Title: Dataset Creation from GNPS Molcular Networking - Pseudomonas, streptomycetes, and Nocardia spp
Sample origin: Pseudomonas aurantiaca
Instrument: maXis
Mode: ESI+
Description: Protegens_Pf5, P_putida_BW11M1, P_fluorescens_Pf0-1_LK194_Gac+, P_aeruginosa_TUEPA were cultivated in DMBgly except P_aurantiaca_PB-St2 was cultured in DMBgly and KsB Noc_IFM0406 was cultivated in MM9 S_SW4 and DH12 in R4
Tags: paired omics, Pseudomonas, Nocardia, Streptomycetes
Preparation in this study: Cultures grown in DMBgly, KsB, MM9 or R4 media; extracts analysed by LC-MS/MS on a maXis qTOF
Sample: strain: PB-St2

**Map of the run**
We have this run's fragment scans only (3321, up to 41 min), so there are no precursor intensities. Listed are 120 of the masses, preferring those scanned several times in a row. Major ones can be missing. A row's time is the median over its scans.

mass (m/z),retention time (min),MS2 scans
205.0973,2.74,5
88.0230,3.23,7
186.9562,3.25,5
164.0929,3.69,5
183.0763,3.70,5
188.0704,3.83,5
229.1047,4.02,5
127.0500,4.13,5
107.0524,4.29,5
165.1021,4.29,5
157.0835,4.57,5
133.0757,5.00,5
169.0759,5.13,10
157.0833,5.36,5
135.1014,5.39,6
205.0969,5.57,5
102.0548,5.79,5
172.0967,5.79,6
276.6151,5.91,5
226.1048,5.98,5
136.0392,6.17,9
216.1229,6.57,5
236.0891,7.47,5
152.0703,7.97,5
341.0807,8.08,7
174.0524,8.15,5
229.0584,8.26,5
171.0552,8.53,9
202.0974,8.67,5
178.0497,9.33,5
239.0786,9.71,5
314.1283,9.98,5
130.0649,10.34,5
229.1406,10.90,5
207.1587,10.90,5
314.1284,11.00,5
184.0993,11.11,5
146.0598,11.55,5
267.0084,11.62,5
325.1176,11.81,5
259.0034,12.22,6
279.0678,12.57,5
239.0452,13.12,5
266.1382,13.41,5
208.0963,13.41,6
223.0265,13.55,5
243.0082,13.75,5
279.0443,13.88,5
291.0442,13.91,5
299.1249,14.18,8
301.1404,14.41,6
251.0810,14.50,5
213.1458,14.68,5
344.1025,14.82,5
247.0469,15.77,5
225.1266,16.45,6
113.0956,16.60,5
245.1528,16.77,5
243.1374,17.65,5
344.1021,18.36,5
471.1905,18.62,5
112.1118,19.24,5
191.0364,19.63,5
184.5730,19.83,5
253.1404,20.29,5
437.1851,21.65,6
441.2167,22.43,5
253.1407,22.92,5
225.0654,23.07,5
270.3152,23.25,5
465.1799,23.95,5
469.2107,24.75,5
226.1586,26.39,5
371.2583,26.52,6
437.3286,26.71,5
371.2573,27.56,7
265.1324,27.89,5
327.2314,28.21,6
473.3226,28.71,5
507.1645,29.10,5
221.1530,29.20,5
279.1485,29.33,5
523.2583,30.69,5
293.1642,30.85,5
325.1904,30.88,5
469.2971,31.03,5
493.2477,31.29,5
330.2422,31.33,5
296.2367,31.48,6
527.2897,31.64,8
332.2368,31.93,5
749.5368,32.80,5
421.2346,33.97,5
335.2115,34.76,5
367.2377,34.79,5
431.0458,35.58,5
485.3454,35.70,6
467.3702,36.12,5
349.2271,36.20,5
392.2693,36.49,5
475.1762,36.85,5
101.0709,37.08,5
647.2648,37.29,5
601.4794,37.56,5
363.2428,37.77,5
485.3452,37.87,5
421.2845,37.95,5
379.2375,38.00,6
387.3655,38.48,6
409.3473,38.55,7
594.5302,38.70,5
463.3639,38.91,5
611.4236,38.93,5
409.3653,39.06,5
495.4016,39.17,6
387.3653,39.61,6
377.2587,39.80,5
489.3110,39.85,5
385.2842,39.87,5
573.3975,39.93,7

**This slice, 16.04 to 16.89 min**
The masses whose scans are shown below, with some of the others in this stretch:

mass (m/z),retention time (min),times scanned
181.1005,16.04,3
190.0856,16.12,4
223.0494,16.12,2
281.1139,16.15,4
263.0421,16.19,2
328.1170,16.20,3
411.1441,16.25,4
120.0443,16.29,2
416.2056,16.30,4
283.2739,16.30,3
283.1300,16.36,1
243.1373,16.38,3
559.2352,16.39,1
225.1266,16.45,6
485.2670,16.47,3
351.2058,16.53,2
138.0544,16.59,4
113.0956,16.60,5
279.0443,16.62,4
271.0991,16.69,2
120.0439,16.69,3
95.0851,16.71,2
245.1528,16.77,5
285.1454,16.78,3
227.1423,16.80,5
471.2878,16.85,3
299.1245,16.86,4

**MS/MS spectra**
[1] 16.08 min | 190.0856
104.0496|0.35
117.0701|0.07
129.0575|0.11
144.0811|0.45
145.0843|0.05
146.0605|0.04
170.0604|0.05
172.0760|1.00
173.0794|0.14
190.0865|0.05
Composition C11H12NO2+; not identified further. Confidence 1.00.
Assigned peaks: m/z 190.0865 C11H12NO2+ (precursor); m/z 172.0760 C11H10NO+; m/z 146.0605 C9H8NO+; m/z 144.0811 C10H10N+; m/z 129.0575 C9H7N+•; m/z 117.0701 C9H9+; m/z 104.0496 C7H6N+

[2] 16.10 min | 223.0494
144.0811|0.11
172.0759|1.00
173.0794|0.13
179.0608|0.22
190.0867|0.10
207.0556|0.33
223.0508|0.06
Composition C13H7N2O2+; not identified further. This scan alone may not settle the call. Much of the strong signal is not assigned to this ion.

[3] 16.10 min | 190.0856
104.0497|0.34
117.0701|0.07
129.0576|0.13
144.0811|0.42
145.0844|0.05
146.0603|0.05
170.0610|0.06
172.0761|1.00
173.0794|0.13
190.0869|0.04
Ion C11H12NO2+, likely [M+H]+ of C11H11NO2; structure open. Confidence 0.97.
Assigned peaks: m/z 190.0869 C11H12NO2+ (precursor); m/z 172.0761 C11H10NO+; m/z 146.0603 C9H8NO+; m/z 144.0811 C10H10N+; m/z 129.0576 C9H7N+•; m/z 117.0701 C9H9+; m/z 104.0497 C7H6N+

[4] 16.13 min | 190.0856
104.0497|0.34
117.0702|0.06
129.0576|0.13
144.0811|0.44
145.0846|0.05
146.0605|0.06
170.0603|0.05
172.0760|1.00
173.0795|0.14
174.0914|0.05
Ion C11H12NO2+, likely [M+H]+ of C11H11NO2; structure open. Confidence 0.97.
Assigned peaks: m/z 172.0760 C11H10NO+; m/z 146.0605 C9H8NO+; m/z 144.0811 C10H10N+; m/z 129.0576 C9H7N+•; m/z 117.0702 C9H9+; m/z 104.0497 C7H6N+

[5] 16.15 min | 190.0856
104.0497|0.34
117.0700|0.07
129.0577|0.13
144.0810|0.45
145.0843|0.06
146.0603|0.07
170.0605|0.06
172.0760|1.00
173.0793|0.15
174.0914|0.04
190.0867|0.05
Ion C11H12NO2+, likely [M+H]+ of C11H11NO2; structure open. Confidence 0.97.
Assigned peaks: m/z 190.0867 C11H12NO2+ (precursor); m/z 172.0760 C11H10NO+; m/z 146.0603 C9H8NO+; m/z 144.0810 C10H10N+; m/z 129.0577 C9H7N+•; m/z 117.0700 C9H9+; m/z 104.0497 C7H6N+

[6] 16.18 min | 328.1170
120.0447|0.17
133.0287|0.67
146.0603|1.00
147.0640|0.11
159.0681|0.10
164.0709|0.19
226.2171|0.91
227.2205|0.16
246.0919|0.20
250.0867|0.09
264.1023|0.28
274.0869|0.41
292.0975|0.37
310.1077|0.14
Ion C18H18NO5+, likely [M+H]+ of C18H17NO5; structure open. Confidence 0.98.
Assigned peaks: m/z 310.1077 C18H16NO4+; m/z 292.0975 C18H14NO3+; m/z 274.0869 C18H12NO2+; m/z 264.1023 C17H14NO2+; m/z 250.0867 C16H12NO2+; m/z 246.0919 C17H12NO+; m/z 164.0709 C9H10NO2+; m/z 159.0681 C10H9NO+•; m/z 146.0603 C9H8NO+; m/z 133.0287 C8H5O2+; m/z 120.0447 C7H6NO+

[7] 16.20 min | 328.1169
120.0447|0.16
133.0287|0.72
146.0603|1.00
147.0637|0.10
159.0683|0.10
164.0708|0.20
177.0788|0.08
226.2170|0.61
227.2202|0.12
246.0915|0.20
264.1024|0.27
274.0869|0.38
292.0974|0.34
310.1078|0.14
Ion C18H18NO5+, likely [M+H]+ of C18H17NO5; structure open. Confidence 0.98.
Assigned peaks: m/z 310.1078 C18H16NO4+; m/z 292.0974 C18H14NO3+; m/z 274.0869 C18H12NO2+; m/z 264.1024 C17H14NO2+; m/z 246.0915 C17H12NO+; m/z 164.0708 C9H10NO2+; m/z 146.0603 C9H8NO+; m/z 133.0287 C8H5O2+; m/z 120.0447 C7H6NO+

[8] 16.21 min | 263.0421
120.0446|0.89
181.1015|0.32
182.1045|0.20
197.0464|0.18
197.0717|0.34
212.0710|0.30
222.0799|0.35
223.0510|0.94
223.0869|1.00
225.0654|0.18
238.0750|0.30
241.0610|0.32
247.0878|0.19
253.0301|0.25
Likely calcium adduct ion: CaC12H15O2S+. Confidence 0.53.

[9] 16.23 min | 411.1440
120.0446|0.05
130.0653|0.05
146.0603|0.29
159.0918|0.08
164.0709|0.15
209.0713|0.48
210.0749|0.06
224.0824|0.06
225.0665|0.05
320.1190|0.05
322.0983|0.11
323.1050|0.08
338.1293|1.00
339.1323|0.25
Likely calcium adduct ion: CaC17H27N2O7+. Confidence 0.54.

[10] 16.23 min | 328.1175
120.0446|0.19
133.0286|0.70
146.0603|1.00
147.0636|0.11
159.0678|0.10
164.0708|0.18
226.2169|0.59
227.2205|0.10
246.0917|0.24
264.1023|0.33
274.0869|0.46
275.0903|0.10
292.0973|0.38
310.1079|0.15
Ion C18H18NO5+, likely [M+H]+ of C18H17NO5; structure open. Confidence 0.98.
Assigned peaks: m/z 310.1079 C18H16NO4+; m/z 292.0973 C18H14NO3+; m/z 274.0869 C18H12NO2+; m/z 264.1023 C17H14NO2+; m/z 246.0917 C17H12NO+; m/z 164.0708 C9H10NO2+; m/z 146.0603 C9H8NO+; m/z 133.0286 C8H5O2+; m/z 120.0446 C7H6NO+

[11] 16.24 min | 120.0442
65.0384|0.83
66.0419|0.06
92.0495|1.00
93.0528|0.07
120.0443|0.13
Composition C7H6NO+; not identified further. Confidence 1.00.
Assigned peaks: m/z 120.0443 C7H6NO+ (precursor); m/z 92.0495 C6H6N+; m/z 65.0384 C5H5+

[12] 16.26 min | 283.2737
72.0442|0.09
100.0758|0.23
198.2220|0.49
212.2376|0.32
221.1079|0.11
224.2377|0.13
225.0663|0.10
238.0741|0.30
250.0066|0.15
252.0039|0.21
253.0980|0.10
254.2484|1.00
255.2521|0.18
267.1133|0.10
Ion C17H35N2O+, likely [M+H]+ of C17H34N2O; structure open. This scan alone may not settle the call. Confidence 0.76.
Assigned peaks: m/z 254.2484 C16H32NO+; m/z 224.2377 C15H30N+; m/z 212.2376 C14H30N+; m/z 198.2220 C13H28N+; m/z 100.0758 C5H10NO+; m/z 72.0442 C3H6NO+

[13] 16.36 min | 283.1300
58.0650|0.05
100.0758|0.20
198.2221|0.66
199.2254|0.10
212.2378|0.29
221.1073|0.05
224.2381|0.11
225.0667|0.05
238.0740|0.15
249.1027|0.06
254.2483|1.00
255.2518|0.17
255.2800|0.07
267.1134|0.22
Precursor loses C2H7N to 238.0740. By mass alone: 58.0650 C3H8N+. No confident formula. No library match.

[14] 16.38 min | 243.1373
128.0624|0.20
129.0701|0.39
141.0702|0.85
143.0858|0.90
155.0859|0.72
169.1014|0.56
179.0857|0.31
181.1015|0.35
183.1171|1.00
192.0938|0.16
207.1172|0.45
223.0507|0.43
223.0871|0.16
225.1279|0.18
Composition C16H19O2+; not identified further. Confidence 1.00.
Assigned peaks: m/z 225.1279 C16H17O+; m/z 207.1172 C16H15+; m/z 192.0938 C15H12+•; m/z 183.1171 C14H15+; m/z 181.1015 C14H13+; m/z 179.0857 C14H11+; m/z 169.1014 C13H13+; m/z 155.0859 C12H11+; m/z 143.0858 C11H11+; m/z 141.0702 C11H9+; m/z 129.0701 C10H9+; m/z 128.0624 C10H8+•

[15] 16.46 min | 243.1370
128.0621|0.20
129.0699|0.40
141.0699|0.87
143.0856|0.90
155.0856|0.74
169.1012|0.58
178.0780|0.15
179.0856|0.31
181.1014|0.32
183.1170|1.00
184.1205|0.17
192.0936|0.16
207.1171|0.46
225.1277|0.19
Composition C16H19O2+; not identified further. Confidence 1.00.
Assigned peaks: m/z 225.1277 C16H17O+; m/z 207.1171 C16H15+; m/z 192.0936 C15H12+•; m/z 183.1170 C14H15+; m/z 181.1014 C14H13+; m/z 179.0856 C14H11+; m/z 178.0780 C14H10+•; m/z 169.1012 C13H13+; m/z 155.0856 C12H11+; m/z 143.0856 C11H11+; m/z 141.0699 C11H9+; m/z 129.0699 C10H9+; m/z 128.0621 C10H8+•

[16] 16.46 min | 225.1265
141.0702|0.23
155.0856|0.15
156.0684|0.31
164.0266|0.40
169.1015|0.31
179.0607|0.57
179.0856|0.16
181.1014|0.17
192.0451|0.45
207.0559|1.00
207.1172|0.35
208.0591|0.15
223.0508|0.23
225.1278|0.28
Composition C16H17O+; not identified further. Another ion of the same compound would help confirm this. Much of the strong signal is not assigned to this ion.

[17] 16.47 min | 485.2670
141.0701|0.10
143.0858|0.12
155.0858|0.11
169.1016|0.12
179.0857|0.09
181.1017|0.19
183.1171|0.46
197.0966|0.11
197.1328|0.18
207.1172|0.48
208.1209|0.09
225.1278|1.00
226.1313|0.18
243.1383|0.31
Tentative composition C32H37O4+. Confidence 0.64.
Assigned peaks: m/z 243.1383 C16H19O2+; m/z 225.1278 C16H17O+; m/z 207.1172 C16H15+; m/z 197.1328 C15H17+; m/z 197.0966 C14H13O+; m/z 183.1171 C14H15+; m/z 181.1017 C14H13+; m/z 179.0857 C14H11+; m/z 169.1016 C13H13+; m/z 155.0858 C12H11+; m/z 143.0858 C11H11+; m/z 141.0701 C11H9+

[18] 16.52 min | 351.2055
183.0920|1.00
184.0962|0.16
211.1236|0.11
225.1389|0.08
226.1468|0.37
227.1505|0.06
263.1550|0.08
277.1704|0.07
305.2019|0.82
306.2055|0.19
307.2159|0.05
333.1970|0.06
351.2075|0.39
Ion C22H27N2O2+, likely [M+H]+ of C22H26N2O2; structure open. Confidence 0.99.
Assigned peaks: m/z 351.2075 C22H27N2O2+ (precursor); m/z 333.1970 C22H25N2O+; m/z 307.2159 C21H27N2+; m/z 305.2019 C21H25N2+; m/z 277.1704 C19H21N2+; m/z 263.1550 C18H19N2+; m/z 226.1468 C15H18N2+•; m/z 225.1389 C15H17N2+; m/z 211.1236 C14H15N2+; m/z 183.0920 C12H11N2+

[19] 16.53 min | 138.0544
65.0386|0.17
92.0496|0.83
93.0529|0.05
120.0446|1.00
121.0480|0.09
Composition C7H8NO2+; not identified further. Confidence 1.00.
Assigned peaks: m/z 120.0446 C7H6NO+; m/z 92.0496 C6H6N+; m/z 65.0386 C5H5+

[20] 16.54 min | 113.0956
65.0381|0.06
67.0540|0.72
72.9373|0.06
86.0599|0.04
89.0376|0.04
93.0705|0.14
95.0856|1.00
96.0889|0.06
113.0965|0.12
Ion C7H13O+, likely [M+H]+ of C7H12O; structure open. Confidence 0.97.
Assigned peaks: m/z 113.0965 C7H13O+ (precursor); m/z 95.0856 C7H11+; m/z 67.0540 C5H7+; m/z 65.0381 C5H5+

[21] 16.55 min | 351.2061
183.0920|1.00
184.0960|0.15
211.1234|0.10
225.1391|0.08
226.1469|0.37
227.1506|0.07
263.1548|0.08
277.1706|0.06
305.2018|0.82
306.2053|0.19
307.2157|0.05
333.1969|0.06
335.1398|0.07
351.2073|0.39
Ion C22H27N2O2+, likely [M+H]+ of C22H26N2O2; structure open. Confidence 0.99.
Assigned peaks: m/z 351.2073 C22H27N2O2+ (precursor); m/z 333.1969 C22H25N2O+; m/z 307.2157 C21H27N2+; m/z 305.2018 C21H25N2+; m/z 277.1706 C19H21N2+; m/z 263.1548 C18H19N2+; m/z 226.1469 C15H18N2+•; m/z 225.1391 C15H17N2+; m/z 211.1234 C14H15N2+; m/z 183.0920 C12H11N2+

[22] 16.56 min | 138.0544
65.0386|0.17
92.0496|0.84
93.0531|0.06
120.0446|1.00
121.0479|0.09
Composition C7H8NO2+; not identified further. Confidence 1.00.
Assigned peaks: m/z 120.0446 C7H6NO+; m/z 92.0496 C6H6N+; m/z 65.0386 C5H5+

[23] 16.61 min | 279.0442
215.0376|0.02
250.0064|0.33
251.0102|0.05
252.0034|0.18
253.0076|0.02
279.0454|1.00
Ion C14H13Cl2N2+, likely [M+H]+ of C14H12Cl2N2; structure open. Confidence 0.96.
Assigned peaks: m/z 279.0454 C14H13Cl2N2+ (precursor); m/z 250.0064 C12H8Cl2N2+•; m/z 215.0376 C12H8ClN2+

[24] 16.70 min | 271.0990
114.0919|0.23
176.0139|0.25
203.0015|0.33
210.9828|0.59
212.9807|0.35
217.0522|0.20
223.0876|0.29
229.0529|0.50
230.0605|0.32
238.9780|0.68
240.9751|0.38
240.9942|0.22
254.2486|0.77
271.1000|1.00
Likely calcium adduct ion: CaC9H24O4Cl+. Confidence 0.61.

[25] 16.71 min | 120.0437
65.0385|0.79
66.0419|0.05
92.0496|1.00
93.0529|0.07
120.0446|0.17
[M+H-H2O]+ of C7H7NO2; probably 2-Aminobenzoic acid, Nc1ccccc1C(=O)O or a near isomer. Confidence 0.75.
Assigned peaks: m/z 120.0446 C7H6NO+ (precursor); m/z 92.0496 C6H6N+; m/z 65.0385 C5H5+
Chance of each structure for C7H7NO2 [M+H-H2O]+: 2-Aminobenzoic acid, Nc1ccccc1C(=O)O, p=0.47; something else, p=0.53

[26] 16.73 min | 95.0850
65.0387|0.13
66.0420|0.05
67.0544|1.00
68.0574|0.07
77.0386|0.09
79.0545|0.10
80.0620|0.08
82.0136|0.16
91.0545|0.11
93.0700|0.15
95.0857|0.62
Composition C7H11+; not identified further. Confidence 1.00.
Assigned peaks: m/z 95.0857 C7H11+ (precursor); m/z 79.0545 C6H7+; m/z 67.0544 C5H7+; m/z 65.0387 C5H5+

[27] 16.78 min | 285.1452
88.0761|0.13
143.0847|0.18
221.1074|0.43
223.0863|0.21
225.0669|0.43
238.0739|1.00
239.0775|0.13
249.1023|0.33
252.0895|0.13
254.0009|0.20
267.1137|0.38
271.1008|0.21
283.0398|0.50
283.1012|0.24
Tentative composition C16H22NaO3+. This scan alone may not settle the call. Much of the strong signal is not assigned to this ion.

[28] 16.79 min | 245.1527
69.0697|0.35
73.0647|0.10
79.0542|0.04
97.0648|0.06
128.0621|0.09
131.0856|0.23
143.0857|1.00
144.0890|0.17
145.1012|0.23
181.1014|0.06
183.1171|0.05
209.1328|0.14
Composition C16H21O2+; not identified further. Confidence 1.00.
Assigned peaks: m/z 209.1328 C16H17+; m/z 183.1171 C14H15+; m/z 181.1014 C14H13+; m/z 145.1012 C11H13+; m/z 143.0857 C11H11+; m/z 131.0856 C10H11+; m/z 97.0648 C6H9O+; m/z 79.0542 C6H7+; m/z 73.0647 C4H9O+; m/z 69.0697 C5H9+

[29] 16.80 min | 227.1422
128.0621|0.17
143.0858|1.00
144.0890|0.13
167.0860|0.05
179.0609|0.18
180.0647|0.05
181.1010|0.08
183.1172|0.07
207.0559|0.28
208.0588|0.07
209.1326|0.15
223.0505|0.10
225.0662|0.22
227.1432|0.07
Tentative composition C16H19O+. Confidence 0.80.
Assigned peaks: m/z 227.1432 C16H19O+ (precursor); m/z 209.1326 C16H17+; m/z 183.1172 C14H15+; m/z 181.1010 C14H13+; m/z 167.0860 C13H11+; m/z 143.0858 C11H11+; m/z 128.0621 C10H8+•

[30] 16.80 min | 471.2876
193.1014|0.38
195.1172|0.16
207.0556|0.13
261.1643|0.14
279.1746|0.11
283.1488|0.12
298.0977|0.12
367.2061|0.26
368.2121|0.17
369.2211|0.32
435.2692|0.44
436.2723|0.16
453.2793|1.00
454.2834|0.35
Tentative composition C32H39O3+. Confidence 0.65.
Assigned peaks: m/z 453.2793 C32H37O2+; m/z 435.2692 C32H35O+; m/z 369.2211 C27H29O+; m/z 368.2121 C27H28O+•; m/z 367.2061 C27H27O+; m/z 298.0977 C21H14O2+•; m/z 283.1488 C22H19+; m/z 279.1746 C20H23O+; m/z 261.1643 C20H21+; m/z 195.1172 C15H15+; m/z 193.1014 C15H13+

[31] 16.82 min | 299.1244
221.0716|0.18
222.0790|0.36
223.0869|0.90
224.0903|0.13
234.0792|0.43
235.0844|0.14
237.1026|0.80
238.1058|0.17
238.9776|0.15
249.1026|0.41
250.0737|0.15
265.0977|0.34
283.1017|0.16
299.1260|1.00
No confident formula. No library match.

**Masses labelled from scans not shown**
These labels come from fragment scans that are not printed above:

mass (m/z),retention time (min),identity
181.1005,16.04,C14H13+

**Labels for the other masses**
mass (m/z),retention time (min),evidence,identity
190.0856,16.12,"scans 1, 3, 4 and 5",probably C11H11NO2 [M+H]+
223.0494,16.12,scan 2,probably C13H7N2O2+ (the spectrum may be mixed)
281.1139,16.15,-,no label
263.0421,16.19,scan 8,probably a calcium adduct ion
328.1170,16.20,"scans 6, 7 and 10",probably C18H17NO5 [M+H]+
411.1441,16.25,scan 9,probably a calcium adduct ion
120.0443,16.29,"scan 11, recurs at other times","C7H6NO+ (perhaps background, or a peak's tail)"
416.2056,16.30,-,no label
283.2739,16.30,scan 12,probably C17H34N2O [M+H]+
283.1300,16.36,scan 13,no label
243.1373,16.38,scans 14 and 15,C16H19O2+
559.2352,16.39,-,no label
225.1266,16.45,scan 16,probably C16H17O+ (the spectrum may be mixed)
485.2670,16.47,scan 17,tentatively C32H37O4+
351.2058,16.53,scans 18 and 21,probably C22H26N2O2 [M+H]+
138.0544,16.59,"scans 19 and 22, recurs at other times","C7H8NO2+ (perhaps background, or a peak's tail)"
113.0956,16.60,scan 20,probably C7H12O [M+H]+
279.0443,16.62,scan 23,probably C14H12Cl2N2 [M+H]+
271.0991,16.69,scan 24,probably a calcium adduct ion
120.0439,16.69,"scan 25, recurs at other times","likely 2-Aminobenzoic acid or an isomer, C7H7NO2 [M+H-H2O]+ (perhaps background, or a peak's tail)"
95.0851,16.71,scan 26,C7H11+
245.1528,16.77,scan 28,C16H21O2+
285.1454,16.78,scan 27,tentatively C16H22NaO3+ (the spectrum may be mixed)
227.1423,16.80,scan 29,tentatively C16H19O+
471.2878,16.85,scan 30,tentatively C32H39O3+
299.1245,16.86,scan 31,no label